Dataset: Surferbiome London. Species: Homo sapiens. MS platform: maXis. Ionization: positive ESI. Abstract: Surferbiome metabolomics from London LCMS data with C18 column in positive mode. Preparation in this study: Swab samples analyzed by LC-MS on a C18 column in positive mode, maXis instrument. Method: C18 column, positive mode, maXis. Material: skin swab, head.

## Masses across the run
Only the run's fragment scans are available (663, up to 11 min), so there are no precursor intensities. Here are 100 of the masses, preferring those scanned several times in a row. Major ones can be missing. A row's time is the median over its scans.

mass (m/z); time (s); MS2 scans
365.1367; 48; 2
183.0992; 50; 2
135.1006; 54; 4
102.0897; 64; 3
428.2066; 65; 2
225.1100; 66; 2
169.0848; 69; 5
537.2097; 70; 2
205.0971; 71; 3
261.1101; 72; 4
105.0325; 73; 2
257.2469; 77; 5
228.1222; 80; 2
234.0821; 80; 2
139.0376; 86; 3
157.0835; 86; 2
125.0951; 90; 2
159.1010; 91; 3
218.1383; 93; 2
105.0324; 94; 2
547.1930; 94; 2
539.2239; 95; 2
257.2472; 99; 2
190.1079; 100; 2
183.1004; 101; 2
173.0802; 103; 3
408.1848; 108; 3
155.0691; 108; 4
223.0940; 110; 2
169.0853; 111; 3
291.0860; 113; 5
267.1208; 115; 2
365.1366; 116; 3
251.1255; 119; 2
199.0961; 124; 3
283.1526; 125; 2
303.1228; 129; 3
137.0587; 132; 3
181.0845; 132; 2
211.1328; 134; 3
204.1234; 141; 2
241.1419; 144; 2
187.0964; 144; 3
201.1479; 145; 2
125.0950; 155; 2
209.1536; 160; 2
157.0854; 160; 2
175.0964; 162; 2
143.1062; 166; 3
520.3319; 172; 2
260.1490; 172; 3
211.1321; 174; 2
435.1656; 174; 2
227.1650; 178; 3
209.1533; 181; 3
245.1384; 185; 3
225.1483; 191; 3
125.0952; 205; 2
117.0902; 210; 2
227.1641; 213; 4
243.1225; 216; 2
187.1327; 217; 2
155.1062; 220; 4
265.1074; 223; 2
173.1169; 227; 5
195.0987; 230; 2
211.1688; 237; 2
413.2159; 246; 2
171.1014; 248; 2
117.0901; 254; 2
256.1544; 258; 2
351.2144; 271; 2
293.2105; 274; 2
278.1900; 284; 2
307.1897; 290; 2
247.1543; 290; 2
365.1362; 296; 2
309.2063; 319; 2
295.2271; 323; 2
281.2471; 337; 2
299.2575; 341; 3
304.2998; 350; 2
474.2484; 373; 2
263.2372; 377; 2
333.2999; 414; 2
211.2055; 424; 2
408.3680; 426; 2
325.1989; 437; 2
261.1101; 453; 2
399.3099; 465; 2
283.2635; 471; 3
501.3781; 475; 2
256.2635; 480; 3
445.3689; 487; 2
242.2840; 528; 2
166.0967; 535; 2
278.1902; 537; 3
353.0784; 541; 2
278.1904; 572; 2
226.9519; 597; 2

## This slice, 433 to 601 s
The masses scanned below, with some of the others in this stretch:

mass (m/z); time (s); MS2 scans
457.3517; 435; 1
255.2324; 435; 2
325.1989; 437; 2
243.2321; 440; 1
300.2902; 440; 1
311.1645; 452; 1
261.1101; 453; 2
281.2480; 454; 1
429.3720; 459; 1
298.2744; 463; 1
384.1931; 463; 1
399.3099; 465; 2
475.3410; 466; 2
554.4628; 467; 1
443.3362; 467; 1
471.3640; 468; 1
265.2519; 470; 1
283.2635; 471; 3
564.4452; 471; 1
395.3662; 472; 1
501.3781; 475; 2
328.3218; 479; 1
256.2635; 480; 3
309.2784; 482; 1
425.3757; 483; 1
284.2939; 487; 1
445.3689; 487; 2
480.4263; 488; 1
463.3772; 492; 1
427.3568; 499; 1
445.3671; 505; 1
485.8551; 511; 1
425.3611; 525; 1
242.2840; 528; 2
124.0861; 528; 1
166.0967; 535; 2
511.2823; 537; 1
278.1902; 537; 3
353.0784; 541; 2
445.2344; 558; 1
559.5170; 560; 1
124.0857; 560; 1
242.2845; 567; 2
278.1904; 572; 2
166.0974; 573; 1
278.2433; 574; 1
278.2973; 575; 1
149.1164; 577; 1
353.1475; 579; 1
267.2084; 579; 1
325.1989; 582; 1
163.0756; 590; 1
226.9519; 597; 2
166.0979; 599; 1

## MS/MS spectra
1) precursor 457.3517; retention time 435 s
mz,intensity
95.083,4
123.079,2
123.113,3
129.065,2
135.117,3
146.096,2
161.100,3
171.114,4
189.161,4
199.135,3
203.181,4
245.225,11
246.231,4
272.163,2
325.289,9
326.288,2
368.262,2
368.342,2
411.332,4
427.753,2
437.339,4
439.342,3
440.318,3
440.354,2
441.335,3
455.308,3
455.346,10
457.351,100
Small ions: 146.096 C10H12N+, 129.065 C5H9N2O2+.

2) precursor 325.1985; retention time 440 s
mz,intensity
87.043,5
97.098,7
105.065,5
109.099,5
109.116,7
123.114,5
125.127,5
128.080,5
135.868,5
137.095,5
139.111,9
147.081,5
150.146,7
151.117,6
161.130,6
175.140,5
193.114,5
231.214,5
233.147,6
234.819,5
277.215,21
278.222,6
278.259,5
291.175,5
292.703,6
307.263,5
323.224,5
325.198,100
Small ions: 105.065 C3H9N2O2+, 87.043 C4H7O2+.

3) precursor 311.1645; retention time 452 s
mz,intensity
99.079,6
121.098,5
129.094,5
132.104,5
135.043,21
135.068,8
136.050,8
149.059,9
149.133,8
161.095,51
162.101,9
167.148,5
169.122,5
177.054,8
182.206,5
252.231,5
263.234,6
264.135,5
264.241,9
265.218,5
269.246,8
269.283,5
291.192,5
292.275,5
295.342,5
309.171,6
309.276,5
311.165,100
Small ions: 149.133 C11H17+. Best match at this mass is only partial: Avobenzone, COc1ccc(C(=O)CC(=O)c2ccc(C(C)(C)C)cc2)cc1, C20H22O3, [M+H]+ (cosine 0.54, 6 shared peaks).

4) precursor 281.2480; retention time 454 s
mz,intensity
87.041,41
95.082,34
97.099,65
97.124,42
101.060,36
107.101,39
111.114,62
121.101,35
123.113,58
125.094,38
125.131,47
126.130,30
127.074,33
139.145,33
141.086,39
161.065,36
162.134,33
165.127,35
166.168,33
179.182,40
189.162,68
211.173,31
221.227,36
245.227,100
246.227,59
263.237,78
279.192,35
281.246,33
Composition C18H33O2+; not identified further. Much of the strong signal is not assigned to this ion.

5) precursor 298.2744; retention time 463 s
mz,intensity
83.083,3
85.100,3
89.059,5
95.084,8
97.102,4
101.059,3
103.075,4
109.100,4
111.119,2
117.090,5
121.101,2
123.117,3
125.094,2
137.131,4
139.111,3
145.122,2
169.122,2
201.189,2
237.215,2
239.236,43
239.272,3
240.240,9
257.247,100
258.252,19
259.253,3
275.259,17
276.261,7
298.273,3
Composition C18H36NO2+; not identified further. (p = 0.95).
Peaks: 298.273 C18H36NO2+ (precursor); 257.247 C16H33O2+; 239.236 C16H31O+; 137.131 C10H17+; 117.090 C6H13O2+; 97.102 C7H13+; 95.084 C7H11+

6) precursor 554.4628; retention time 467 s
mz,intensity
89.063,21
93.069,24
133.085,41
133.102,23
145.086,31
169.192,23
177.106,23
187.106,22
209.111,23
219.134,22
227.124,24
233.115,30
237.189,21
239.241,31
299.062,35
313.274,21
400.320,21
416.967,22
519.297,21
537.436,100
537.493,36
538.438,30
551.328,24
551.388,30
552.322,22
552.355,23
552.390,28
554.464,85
Composition C29H64NO8+; not identified further. This scan alone may not settle the call. Much of the strong signal is not assigned to this ion.

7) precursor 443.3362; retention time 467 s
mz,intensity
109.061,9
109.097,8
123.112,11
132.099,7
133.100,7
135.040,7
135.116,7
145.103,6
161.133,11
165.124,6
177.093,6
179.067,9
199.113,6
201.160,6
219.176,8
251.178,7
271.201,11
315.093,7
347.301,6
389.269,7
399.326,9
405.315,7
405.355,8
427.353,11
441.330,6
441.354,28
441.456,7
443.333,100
Small ions: 161.133 C12H17+, 135.116 C10H15+.

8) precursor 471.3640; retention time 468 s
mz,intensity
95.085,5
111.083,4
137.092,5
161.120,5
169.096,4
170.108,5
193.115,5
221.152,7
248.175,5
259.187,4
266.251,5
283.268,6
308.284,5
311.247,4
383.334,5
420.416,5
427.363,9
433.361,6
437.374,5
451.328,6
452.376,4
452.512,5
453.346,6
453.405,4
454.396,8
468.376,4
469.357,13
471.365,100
Tentative composition C25H52NaO6+. This ion alone may not settle the call.

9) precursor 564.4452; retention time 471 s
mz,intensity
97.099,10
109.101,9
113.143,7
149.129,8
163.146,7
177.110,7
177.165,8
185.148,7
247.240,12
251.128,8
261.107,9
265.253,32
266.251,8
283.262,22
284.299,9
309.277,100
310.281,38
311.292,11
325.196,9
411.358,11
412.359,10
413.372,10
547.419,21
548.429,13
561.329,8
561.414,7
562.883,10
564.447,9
Small ions: 109.101 C8H13+.

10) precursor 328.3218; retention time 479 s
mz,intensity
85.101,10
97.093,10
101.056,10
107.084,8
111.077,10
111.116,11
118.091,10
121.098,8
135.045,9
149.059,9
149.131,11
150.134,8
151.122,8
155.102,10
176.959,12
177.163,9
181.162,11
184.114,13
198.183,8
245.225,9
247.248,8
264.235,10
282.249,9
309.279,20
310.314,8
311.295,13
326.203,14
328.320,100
Tentative composition C20H42NO2+.

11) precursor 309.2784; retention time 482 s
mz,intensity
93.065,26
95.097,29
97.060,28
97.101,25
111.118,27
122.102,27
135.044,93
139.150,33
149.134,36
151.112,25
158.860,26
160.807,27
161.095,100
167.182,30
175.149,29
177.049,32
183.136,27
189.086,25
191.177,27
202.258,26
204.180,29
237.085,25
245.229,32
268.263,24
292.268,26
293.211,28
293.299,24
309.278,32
Tentative composition C20H37O2+. Much of the strong signal is not assigned to this ion.

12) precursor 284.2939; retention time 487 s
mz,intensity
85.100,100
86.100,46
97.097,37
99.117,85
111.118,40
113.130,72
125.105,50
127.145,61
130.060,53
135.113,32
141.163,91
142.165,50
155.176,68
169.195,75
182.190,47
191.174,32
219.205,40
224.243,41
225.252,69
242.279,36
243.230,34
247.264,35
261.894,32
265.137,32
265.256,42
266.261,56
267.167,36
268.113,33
Tentative composition C18H38NO+. Much of the strong signal is not assigned to this ion.

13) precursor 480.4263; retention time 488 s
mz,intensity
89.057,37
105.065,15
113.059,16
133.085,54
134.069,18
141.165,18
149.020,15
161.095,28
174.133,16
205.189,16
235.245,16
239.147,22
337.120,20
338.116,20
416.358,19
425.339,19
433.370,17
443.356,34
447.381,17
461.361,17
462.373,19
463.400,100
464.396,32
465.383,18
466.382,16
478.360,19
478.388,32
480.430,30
Tentative composition C26H58NO6+. Much of the strong signal is not assigned to this ion.

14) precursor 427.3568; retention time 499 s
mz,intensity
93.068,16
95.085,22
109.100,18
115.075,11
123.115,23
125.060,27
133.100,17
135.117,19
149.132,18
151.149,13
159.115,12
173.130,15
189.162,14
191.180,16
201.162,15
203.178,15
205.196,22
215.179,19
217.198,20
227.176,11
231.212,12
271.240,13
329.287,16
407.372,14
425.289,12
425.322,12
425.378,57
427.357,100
Composition C29H47O2+; not identified further.

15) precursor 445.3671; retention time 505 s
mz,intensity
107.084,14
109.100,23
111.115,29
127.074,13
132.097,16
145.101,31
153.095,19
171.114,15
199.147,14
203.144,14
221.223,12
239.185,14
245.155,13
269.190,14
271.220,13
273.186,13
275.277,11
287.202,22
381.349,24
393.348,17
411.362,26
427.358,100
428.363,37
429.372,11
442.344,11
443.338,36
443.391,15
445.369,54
Tentative composition C29H49O3+.

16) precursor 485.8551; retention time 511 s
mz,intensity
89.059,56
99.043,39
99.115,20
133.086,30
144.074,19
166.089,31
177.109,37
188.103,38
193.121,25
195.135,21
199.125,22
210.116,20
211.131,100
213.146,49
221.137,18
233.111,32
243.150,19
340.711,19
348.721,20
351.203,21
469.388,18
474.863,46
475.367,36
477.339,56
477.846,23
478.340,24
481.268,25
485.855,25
Small ions: 133.086 C6H13O3+, 89.059 C4H9O2+.

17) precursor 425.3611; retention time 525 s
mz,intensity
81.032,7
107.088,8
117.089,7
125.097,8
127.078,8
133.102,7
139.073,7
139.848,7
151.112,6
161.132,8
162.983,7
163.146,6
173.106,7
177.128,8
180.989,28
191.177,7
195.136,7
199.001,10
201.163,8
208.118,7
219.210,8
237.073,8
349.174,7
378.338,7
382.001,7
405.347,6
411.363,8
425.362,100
Small ions: 173.106 C11H13N2+, 161.132 C12H17+, 151.112 C10H15O+.

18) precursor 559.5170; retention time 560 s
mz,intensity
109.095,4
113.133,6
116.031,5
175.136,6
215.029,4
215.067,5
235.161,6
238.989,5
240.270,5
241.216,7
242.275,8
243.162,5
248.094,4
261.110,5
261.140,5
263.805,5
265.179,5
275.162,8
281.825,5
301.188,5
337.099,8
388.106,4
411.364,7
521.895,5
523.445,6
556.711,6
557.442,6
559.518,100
Tentative composition C34H68N2NaO2+. This ion alone may not settle the call.

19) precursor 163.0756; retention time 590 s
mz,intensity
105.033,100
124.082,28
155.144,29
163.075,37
Composition C10H11O2+; not identified further. Possibly formed in the source. (p = 1.00).
Peaks: 163.075 C10H11O2+ (precursor); 105.033 C7H5O+

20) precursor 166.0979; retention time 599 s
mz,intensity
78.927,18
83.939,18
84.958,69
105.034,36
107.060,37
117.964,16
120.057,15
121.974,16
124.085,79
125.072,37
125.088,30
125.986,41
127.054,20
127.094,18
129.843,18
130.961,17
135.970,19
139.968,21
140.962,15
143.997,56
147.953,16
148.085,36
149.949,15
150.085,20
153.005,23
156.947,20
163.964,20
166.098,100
Tentative composition C8H12N3O+. This scan alone may not settle the call. Much of the strong signal is not assigned to this ion.

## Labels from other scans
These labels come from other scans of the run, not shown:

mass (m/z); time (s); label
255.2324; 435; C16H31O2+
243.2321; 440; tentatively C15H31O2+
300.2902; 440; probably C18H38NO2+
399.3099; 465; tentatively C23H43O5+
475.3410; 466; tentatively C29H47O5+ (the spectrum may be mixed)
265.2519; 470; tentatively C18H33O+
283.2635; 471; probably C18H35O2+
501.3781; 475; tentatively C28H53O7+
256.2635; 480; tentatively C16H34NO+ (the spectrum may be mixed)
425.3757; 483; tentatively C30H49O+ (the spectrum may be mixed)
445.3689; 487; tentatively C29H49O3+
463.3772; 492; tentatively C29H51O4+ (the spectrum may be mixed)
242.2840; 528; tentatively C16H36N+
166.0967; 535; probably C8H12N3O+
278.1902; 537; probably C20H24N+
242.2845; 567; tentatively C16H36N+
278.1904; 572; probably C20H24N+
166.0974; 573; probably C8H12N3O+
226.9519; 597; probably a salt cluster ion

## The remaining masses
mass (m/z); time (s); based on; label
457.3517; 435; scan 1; no label
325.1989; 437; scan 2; no label
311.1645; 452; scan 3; no label
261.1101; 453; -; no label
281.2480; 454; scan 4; probably C18H33O2+ (the spectrum may be mixed)
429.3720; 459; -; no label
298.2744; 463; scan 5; C18H36NO2+
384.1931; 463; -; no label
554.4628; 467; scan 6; probably C29H64NO8+ (the spectrum may be mixed)
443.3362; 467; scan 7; no label
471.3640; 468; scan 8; tentatively C25H52NaO6+
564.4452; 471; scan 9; no label
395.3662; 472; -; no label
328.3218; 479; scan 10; tentatively C20H42NO2+
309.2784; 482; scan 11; tentatively C20H37O2+ (the spectrum may be mixed)
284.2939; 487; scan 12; tentatively C18H38NO+ (the spectrum may be mixed)
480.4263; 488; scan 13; tentatively C26H58NO6+ (the spectrum may be mixed)
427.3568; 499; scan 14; probably C29H47O2+
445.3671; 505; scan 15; tentatively C29H49O3+
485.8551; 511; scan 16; no label
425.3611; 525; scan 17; no label
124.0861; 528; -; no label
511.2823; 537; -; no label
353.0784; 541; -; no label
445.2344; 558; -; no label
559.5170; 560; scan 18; tentatively C34H68N2NaO2+
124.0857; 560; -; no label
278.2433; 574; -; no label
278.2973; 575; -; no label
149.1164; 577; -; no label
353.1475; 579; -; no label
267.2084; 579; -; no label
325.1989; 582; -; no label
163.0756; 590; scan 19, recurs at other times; C10H11O2+ (perhaps background, or a peak's tail)
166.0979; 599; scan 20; tentatively C8H12N3O+ (the spectrum may be mixed)